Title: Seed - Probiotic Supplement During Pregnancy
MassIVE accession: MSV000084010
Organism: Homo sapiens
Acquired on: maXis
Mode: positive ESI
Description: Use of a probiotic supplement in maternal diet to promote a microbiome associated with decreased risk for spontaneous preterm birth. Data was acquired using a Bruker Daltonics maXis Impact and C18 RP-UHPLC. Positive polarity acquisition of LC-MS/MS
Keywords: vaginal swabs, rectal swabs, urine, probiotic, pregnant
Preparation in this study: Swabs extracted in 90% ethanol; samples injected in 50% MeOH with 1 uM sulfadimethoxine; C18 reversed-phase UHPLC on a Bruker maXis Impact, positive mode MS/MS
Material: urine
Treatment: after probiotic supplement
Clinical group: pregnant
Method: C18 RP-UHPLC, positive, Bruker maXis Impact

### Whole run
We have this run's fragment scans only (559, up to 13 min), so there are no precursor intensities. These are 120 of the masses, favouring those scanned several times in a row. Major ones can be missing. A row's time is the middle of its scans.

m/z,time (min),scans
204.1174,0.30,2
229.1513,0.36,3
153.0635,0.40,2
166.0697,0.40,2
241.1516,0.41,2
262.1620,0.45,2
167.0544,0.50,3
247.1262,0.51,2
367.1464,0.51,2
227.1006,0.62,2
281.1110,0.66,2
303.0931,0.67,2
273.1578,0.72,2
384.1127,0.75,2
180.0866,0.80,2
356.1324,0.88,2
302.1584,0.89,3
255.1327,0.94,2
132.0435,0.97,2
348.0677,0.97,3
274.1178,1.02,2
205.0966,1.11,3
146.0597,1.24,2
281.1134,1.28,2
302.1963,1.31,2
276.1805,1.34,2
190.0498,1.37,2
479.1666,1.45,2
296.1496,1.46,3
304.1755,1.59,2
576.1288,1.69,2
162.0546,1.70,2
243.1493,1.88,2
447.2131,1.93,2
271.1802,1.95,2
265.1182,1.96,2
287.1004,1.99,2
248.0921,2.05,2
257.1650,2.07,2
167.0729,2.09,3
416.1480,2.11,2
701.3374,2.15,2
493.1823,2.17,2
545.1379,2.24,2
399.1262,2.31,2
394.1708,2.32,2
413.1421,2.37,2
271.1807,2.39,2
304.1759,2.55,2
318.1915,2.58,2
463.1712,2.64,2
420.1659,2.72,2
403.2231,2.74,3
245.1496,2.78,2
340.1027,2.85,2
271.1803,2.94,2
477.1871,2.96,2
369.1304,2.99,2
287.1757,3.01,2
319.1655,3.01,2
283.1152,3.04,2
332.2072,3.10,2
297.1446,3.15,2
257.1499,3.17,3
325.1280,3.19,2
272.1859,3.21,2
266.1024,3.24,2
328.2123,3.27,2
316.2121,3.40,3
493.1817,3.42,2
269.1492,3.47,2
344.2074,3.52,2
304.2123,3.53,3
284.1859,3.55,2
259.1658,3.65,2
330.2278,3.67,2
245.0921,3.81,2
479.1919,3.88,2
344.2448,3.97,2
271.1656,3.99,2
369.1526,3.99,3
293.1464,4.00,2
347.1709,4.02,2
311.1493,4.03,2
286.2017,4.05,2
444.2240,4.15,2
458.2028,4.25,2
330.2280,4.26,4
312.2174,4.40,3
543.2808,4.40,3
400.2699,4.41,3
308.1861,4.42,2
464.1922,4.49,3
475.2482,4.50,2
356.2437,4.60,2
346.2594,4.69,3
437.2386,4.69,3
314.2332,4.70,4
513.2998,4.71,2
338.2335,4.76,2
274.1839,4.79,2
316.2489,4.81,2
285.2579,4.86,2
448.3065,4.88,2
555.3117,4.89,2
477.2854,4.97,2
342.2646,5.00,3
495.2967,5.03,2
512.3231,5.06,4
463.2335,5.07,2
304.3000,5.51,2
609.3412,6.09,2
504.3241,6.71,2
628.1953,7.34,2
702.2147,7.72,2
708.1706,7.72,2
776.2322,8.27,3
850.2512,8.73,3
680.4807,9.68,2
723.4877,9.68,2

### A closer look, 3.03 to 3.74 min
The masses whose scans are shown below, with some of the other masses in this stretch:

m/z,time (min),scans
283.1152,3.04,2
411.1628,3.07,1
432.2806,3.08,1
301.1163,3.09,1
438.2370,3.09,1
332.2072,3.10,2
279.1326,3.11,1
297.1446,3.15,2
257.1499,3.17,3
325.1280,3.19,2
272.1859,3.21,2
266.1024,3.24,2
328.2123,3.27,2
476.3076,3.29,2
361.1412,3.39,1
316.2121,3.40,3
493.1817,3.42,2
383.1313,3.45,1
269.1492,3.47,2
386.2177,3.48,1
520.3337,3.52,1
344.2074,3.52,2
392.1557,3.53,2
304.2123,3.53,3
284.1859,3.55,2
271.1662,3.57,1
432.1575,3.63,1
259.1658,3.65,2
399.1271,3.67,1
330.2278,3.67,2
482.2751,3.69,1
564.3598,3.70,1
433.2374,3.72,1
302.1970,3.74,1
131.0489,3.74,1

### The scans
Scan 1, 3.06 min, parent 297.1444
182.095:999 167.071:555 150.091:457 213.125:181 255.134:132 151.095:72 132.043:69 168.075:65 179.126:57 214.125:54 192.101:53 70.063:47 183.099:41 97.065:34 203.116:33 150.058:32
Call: Ion C14H21N2O5+, likely [M+H]+ of C14H20N2O5; structure open. Likely class: Carboxylic acids and derivatives. This scan alone may not settle the call.
Candidates for C14H20N2O5 [M+H]+, with the chance of each: CC(=O)NC(CCCCn1cccc1C(=O)CO)C(=O)O (in silico) 0.10; CC(=O)NC(CCCCn1c(C=O)ccc1CO)C(=O)O (in silico) 0.03; none of these 0.87
Peak assignments: 255.134 = C12H19N2O4+ loss of C2H2O; 192.101 = C11H14NO2+ loss of C3H7NO3; 182.095 = C13H12N+; 167.071 = C12H9N+•; 150.091 = C9H12NO+ loss of C5H9NO4; 132.043 = C8H6NO+ loss of C6H15NO4

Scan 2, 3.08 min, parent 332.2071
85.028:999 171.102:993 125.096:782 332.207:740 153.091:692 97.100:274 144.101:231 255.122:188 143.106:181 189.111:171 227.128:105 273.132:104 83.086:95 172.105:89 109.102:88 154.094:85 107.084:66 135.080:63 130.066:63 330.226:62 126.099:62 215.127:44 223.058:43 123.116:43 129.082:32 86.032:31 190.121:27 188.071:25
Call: acylcarnitine; CAR 9:1;O2; C16H29NO6; [M+H]+.
Peak assignments: 332.207 = precursor; 273.132 = C13H21O6+ loss of C3H9N; 255.122 = C13H19O5+; 227.128 = C12H19O4+ loss of C4H11NO2; 215.127 = C11H19O4+ loss of C5H11NO2; 189.111 = C9H17O4+ loss of C7H13NO2; 171.102 = C9H15O3+ loss of C7H15NO3; 153.091 = C9H13O2+ loss of C7H17NO4; 144.101 = C7H14NO2+ loss of C9H16O4; 143.106 = C8H15O2+ loss of C8H15NO4; 135.080 = C9H11O+; 125.096 = C8H13O+; 123.116 = C9H15+; 109.102 = C8H13+; 107.084 = C8H11+; 97.100 = C7H13+; 85.028 = C4H5O2+; 83.086 = C6H11+

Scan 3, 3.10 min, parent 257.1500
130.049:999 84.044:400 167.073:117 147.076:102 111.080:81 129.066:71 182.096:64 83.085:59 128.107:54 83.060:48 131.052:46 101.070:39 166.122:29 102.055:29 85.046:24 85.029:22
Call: The ion is C12H21N2O4+. Likely class: Carboxylic acids and derivatives.
Candidates for C12H20N2O4 [M+H]+, with the chance of each: C=CCCCCC(=O)NC(CCC(N)=O)C(=O)O (in silico) 0.12; N(2)-[(2E)-3-methylhex-2-enoyl]-glutamine, CCCC(C)=CC(=O)NC(CCC(N)=O)C(=O)O 0.06; none of these 0.82
Peak assignments: 167.073 = C12H9N+•; 147.076 = C5H11N2O3+ loss of C7H10O; 130.049 = C5H8NO3+ loss of C7H13NO; 129.066 = C5H9N2O2+ loss of C7H12O2; 128.107 = C7H14NO+ loss of C5H7NO3; 111.080 = C7H11O+ loss of C5H10N2O3; 84.044 = C4H6NO+ loss of C8H15NO3; 83.085 = C6H11+ loss of C6H10N2O4; 83.060 = C4H7N2+ loss of C8H14O4

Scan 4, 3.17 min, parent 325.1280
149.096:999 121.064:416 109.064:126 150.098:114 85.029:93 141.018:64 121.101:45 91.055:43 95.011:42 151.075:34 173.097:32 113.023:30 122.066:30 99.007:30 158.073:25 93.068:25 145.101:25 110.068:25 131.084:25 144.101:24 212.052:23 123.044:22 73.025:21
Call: The ion is C16H21O7+. Likely class: Organooxygen compounds.
Peak assignments: 149.096 = C10H13O+ loss of C6H8O6; 141.018 = C6H5O4+ loss of C10H16O3; 121.101 = C9H13+; 121.064 = C8H9O+; 109.064 = C7H9O+; 95.011 = C5H3O2+; 91.055 = C7H7+; 85.029 = C4H5O2+

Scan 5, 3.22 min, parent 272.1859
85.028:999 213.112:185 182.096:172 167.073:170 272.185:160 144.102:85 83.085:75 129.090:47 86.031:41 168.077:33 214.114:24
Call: Fragments are those of a acylcarnitine. Mass fits CAR 7:1, C14H25NO4, as [M+H]+.
Peak assignments: 272.185 = precursor; 213.112 = C11H17O4+ loss of C3H9N; 144.102 = C7H14NO2+ loss of C7H12O2; 129.090 = C7H13O2+ loss of C7H13NO2; 85.028 = C4H5O2+ loss of C10H21NO2; 83.085 = C6H11+ loss of C8H15NO4

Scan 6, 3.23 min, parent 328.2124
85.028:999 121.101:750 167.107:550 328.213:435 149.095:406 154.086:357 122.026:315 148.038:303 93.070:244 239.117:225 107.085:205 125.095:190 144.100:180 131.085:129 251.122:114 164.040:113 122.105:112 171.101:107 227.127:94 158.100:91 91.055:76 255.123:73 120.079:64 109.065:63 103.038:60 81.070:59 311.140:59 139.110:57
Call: acylcarnitine; CAR 10:2;O; C17H29NO5; [M+H]+.
Peak assignments: 328.213 = precursor; 255.123 = C13H19O5+ loss of C4H11N; 227.127 = C12H19O4+ loss of C5H11NO; 171.101 = C9H15O3+ loss of C8H15NO2; 167.107 = C10H15O2+ loss of C7H15NO3; 154.086 = C8H12NO2+ loss of C9H18O3; 149.095 = C10H13O+ loss of C7H17NO4; 148.038 = C8H6NO2+; 144.100 = C7H14NO2+ loss of C10H16O3; 131.085 = C10H11+; 125.095 = C8H13O+; 121.101 = C9H13+; 109.065 = C7H9O+; 107.085 = C8H11+; 103.038 = C4H7O3+; 93.070 = C7H9+; 91.055 = C7H7+; 85.028 = C4H5O2+; 81.070 = C6H9+

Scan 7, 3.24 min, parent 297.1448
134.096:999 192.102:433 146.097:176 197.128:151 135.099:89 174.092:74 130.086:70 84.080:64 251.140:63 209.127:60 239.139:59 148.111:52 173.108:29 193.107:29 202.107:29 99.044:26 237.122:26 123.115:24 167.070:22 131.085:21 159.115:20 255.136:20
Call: Ion C14H21N2O5+, likely [M+H]+ of C14H20N2O5; structure open. Likely class: Carboxylic acids and derivatives.
Candidates for C14H20N2O5 [M+H]+, with the chance of each: CC(=O)NC(CCCCn1cccc1C(=O)CO)C(=O)O (in silico) 0.11; CC(=O)NC(CCCCn1c(C=O)ccc1CO)C(=O)O (in silico) 0.03; none of these 0.86
Peak assignments: 239.139 = C12H19N2O3+ loss of C2H2O2; 209.127 = C11H17N2O2+ loss of C3H4O3; 197.128 = C10H17N2O2+ loss of C4H4O3; 192.102 = C11H14NO2+ loss of C3H7NO3; 174.092 = C11H12NO+ loss of C3H9NO4; 148.111 = C10H14N+ loss of C4H7NO5; 146.097 = C10H12N+ loss of C4H9NO5; 134.096 = C9H12N+ loss of C5H9NO5; 130.086 = C6H12NO2+ loss of C8H9NO3; 84.080 = C5H10N+

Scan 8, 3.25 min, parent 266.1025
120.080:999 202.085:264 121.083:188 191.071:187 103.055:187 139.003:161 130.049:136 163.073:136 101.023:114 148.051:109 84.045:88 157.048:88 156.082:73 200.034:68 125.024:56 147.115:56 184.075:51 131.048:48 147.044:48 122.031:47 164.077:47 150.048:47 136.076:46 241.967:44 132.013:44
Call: Likely N-succinyl-phenylalanine, O=C(O)CCC(=O)NC(Cc1ccccc1)C(=O)O (C13H15NO5, [M+H]+). Likely class: Carboxylic acids and derivatives.
Candidates for C13H15NO5 [M+H]+, with the chance of each: N-succinyl-phenylalanine, O=C(O)CCC(=O)NC(Cc1ccccc1)C(=O)O 0.72; none of these 0.28
Peak assignments: 202.085 = C12H12NO2+ loss of CH2O2 + H2O; 200.034 = C11H6NO3+; 191.071 = C11H11O3+ loss of C2H5NO2; 184.075 = C12H10NO+; 157.048 = C7H9O4+ loss of C6H7NO; 148.051 = C9H8O2+•; 147.044 = C9H7O2+ loss of C4H9NO3; 136.076 = C8H10NO+ loss of C5H6O4; 131.048 = C9H7O+ loss of C4H9NO4; 130.049 = C5H8NO3+ loss of C8H8O2; 125.024 = C6H5O3+ loss of C7H11NO2; 120.080 = C8H10N+ phenylalanine immonium; 103.055 = C8H7+ loss of C5H9NO5; 101.023 = C4H5O3+ (*C(=O)CCC(=O)O); 84.045 = C4H6NO+ loss of C9H10O4

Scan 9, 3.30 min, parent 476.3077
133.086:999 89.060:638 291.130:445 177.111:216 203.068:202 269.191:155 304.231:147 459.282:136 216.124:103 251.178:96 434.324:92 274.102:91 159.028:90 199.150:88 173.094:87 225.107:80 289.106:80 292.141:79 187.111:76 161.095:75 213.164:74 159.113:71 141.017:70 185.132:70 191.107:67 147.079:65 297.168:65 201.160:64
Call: Likely decaethylene glycol, OCCOCCOCCOCCOCCOCCOCCOCCOCCOCCO (C20H42O11, [M+NH4]+). This scan alone may not settle the call.
Candidates for C20H42O11 [M+NH4]+, with the chance of each: decaethylene glycol, OCCOCCOCCOCCOCCOCCOCCOCCOCCOCCO 0.73; none of these 0.27
Peak assignments: 251.178 = C19H23+; 216.124 = C10H18NO4+; 213.164 = C16H21+; 191.107 = C12H15O2+; 187.111 = C13H15O+; 185.132 = C14H17+; 177.111 = C8H17O4+ (*CCOCCOCCOCCO); 161.095 = C11H13O+; 159.028 = C6H7O5+; 141.017 = C6H5O4+; 133.086 = C6H13O3+ (*CCOCCOCCO); 89.060 = C4H9O2+ (*CCOCCO)

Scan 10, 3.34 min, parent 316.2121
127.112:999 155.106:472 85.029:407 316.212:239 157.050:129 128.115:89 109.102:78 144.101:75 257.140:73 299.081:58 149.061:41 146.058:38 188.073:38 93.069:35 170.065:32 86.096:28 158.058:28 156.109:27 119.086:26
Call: Lipid: CAR 9:1;O (C16H29NO5, [M+H]+).
Peak assignments: 316.212 = precursor; 157.050 = C7H9O4+ loss of C9H21NO; 155.106 = C9H15O2+ loss of C7H15NO3; 144.101 = C7H14NO2+ loss of C9H16O3; 127.112 = C8H15O+ loss of C8H15NO4; 109.102 = C8H13+; 85.029 = C4H5O2+

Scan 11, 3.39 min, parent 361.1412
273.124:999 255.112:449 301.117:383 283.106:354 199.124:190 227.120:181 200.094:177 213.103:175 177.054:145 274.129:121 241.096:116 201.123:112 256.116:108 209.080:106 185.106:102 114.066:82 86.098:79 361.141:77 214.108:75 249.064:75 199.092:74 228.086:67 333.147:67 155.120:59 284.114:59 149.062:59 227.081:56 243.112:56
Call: Ion C18H21N2O6+, likely [M+H]+ of C18H20N2O6; structure open.
Candidates for C18H20N2O6 [M+H]+, with the chance of each: CC1=C(CCC(=O)O)C(=Cc2[nH]c(C=O)c(C)c2CCC(=O)O)NC1=O (in silico) 0.09; Cc1c(-c2[nH]c(C=O)c(CCC(=O)O)c2C)[nH]c(C=O)c1CCC(=O)O (in silico) 0.03; Cc1c(C=O)[nH]c(-c2[nH]c(C=O)c(C)c2CCC(=O)O)c1CCC(=O)O (in silico) 0.03; none of these 0.85
Peak assignments: 361.141 = precursor; 301.117 = C16H17N2O4+ loss of C2H4O2; 284.114 = C13H18NO6+ loss of C5H3N; 283.106 = C16H15N2O3+ loss of C2H6O3; 273.124 = C15H17N2O3+ loss of C3H4O3; 255.112 = C15H15N2O2+ loss of C3H6O4; 249.064 = C15H9N2O2+; 243.112 = C14H15N2O2+ loss of C4H6O4; 241.096 = C14H13N2O2+ loss of C4H8O4; 228.086 = C10H14NO5+ loss of C8H7NO; 227.081 = C13H11N2O2+ loss of C5H10O4; 213.103 = C13H13N2O+ loss of C5H8O5; 209.080 = C11H13O4+ loss of C7H8N2O2; 200.094 = C12H12N2O+•; 199.124 = C13H15N2+ loss of C5H6O6; 185.106 = C12H13N2+ loss of C6H8O6; 177.054 = C10H9O3+ loss of C8H12N2O3

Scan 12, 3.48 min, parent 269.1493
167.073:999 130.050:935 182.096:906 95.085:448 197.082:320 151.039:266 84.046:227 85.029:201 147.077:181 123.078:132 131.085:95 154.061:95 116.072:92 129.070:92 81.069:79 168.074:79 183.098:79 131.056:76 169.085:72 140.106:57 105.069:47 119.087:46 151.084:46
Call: Ion C13H21N2O4+, likely [M+H]+ of C13H20N2O4; structure open. Likely class: Carboxylic acids and derivatives.
Peak assignments: 197.082 = C13H11NO+•; 169.085 = C9H13O3+ loss of C4H8N2O; 167.073 = C12H9N+•; 151.039 = C8H7O3+ loss of C5H14N2O; 147.077 = C5H11N2O3+ loss of C8H10O; 140.106 = C8H14NO+ loss of C5H7NO3; 131.085 = C10H11+ loss of C3H10N2O4; 130.050 = C5H8NO3+ loss of C8H13NO; 129.070 = C10H9+; 105.069 = C8H9+ loss of C5H12N2O4; 95.085 = C7H11+ loss of C6H10N2O4; 85.029 = C4H5O2+ loss of C9H16N2O2; 81.069 = C6H9+ loss of C7H12N2O4

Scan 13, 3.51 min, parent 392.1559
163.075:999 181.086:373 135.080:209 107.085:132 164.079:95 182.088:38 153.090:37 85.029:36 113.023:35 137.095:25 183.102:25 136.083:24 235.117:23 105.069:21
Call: Ion C16H26NO10+, likely [M+NH4]+ of C16H22O10; structure open.
Peak assignments: 181.086 = C10H13O3+; 163.075 = C10H11O2+; 135.080 = C9H11O+; 107.085 = C8H11+

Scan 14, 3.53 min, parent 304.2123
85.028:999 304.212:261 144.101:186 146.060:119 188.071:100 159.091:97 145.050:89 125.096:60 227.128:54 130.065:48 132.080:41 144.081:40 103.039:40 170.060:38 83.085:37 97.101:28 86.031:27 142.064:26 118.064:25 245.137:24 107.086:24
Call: Fragments are those of a acylcarnitine. Mass fits CAR 8:0;O, C15H29NO5, as [M+H]+.
Peak assignments: 304.212 = precursor; 227.128 = C12H19O4+; 146.060 = C9H8NO+; 145.050 = C6H9O4+ loss of C9H21NO; 144.101 = C7H14NO2+ loss of C8H16O3; 132.080 = C9H10N+; 130.065 = C9H8N+; 125.096 = C8H13O+ loss of C7H17NO4; 85.028 = C4H5O2+

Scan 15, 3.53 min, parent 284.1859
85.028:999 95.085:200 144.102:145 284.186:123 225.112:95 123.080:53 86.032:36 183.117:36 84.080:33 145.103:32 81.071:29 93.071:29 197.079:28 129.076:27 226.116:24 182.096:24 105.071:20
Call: acylcarnitine; CAR 8:2; C15H25NO4; [M+H]+.
Peak assignments: 284.186 = precursor; 225.112 = C12H17O4+ loss of C3H9N; 144.102 = C7H14NO2+ loss of C8H12O2; 123.080 = C8H11O+ loss of C7H15NO3; 95.085 = C7H11+ loss of C8H15NO4; 85.028 = C4H5O2+ loss of C11H21NO2

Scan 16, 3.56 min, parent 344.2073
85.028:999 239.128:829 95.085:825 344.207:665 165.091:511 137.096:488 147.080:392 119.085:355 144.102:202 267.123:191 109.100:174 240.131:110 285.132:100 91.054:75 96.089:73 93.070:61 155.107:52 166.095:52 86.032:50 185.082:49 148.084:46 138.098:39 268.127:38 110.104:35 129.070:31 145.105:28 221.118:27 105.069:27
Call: Lipid: CAR 10:2;O2 (C17H29NO6, [M+H]+).
Peak assignments: 344.207 = precursor; 285.132 = C14H21O6+ loss of C3H9N; 267.123 = C14H19O5+; 239.128 = C13H19O4+ loss of C4H11NO2; 185.082 = C9H13O4+ loss of C8H17NO2; 165.091 = C10H13O2+ loss of C7H17NO4; 155.107 = C9H15O2+ loss of C8H15NO4; 147.080 = C10H11O+; 144.102 = C7H14NO2+; 137.096 = C9H13O+; 119.085 = C9H11+; 109.100 = C8H13+; 95.085 = C7H11+; 93.070 = C7H9+; 91.054 = C7H7+; 85.028 = C4H5O2+

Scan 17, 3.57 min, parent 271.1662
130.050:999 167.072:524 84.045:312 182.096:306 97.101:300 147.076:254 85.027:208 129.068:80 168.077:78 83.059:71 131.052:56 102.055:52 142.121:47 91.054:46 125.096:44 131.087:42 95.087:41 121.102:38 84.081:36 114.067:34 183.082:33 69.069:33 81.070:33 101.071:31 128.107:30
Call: Ion C13H23N2O4+, likely [M+H]+ of C13H22N2O4; structure open. Likely class: Carboxylic acids and derivatives.
Peak assignments: 182.096 = C13H12N+; 167.072 = C12H9N+•; 147.076 = C5H11N2O3+ loss of C8H12O; 142.121 = C8H16NO+ loss of C5H7NO3; 130.050 = C5H8NO3+ loss of C8H15NO; 125.096 = C8H13O+ loss of C5H10N2O3; 102.055 = C4H8NO2+ loss of C9H15NO2; 97.101 = C7H13+ loss of C6H10N2O4; 91.054 = C7H7+ loss of C6H16N2O4; 85.027 = C4H5O2+ loss of C9H18N2O2; 84.045 = C4H6NO+ loss of C9H17NO3

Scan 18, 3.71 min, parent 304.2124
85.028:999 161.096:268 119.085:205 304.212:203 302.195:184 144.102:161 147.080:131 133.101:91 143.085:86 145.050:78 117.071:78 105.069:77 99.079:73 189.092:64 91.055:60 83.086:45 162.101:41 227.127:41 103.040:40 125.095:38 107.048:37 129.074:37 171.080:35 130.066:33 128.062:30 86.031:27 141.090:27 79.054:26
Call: [M+H]+ of CAR 8:0;O, C15H29NO5 (rule-based lipid annotation).
Peak assignments: 304.212 = precursor; 227.127 = C12H19O4+; 161.096 = C11H13O+; 147.080 = C10H11O+; 145.050 = C6H9O4+ loss of C9H21NO; 144.102 = C7H14NO2+ loss of C8H16O3; 143.085 = C11H11+; 133.101 = C10H13+; 119.085 = C9H11+; 117.071 = C9H9+; 105.069 = C8H9+; 99.079 = C6H11O+; 91.055 = C7H7+; 85.028 = C4H5O2+; 83.086 = C6H11+

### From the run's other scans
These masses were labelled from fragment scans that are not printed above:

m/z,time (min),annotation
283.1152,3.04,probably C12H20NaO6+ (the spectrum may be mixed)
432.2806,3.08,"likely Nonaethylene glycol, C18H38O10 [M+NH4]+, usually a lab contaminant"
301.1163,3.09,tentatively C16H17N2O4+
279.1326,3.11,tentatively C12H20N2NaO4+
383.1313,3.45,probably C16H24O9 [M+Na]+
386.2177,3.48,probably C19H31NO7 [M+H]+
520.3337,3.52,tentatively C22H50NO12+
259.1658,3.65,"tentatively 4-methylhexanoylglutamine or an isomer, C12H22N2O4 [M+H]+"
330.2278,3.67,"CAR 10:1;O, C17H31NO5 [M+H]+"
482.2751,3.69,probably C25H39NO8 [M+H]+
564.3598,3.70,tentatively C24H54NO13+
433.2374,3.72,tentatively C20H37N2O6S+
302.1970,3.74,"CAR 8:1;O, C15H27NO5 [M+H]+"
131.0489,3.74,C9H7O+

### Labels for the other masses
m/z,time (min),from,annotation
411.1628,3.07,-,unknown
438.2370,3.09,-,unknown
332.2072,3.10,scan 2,"CAR 9:1;O2, C16H29NO6 [M+H]+"
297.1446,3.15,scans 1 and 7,probably C14H20N2O5 [M+H]+
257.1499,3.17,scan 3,C12H21N2O4+
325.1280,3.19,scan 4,C16H21O7+
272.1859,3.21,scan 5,"CAR 7:1, C14H25NO4 [M+H]+"
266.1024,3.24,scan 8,"likely N-succinyl-phenylalanine, C13H15NO5 [M+H]+"
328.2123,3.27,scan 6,"CAR 10:2;O, C17H29NO5 [M+H]+"
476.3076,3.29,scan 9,"likely decaethylene glycol, C20H42O11 [M+NH4]+, usually a lab contaminant"
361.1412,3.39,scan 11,probably C18H20N2O6 [M+H]+
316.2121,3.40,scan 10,"CAR 9:1;O, C16H29NO5 [M+H]+"
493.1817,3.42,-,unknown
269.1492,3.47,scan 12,probably C13H20N2O4 [M+H]+
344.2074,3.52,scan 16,"CAR 10:2;O2, C17H29NO6 [M+H]+"
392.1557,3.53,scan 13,probably C16H22O10 [M+NH4]+
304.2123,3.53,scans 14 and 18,"CAR 8:0;O, C15H29NO5 [M+H]+"
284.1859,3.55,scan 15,"CAR 8:2, C15H25NO4 [M+H]+"
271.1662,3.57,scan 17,probably C13H22N2O4 [M+H]+
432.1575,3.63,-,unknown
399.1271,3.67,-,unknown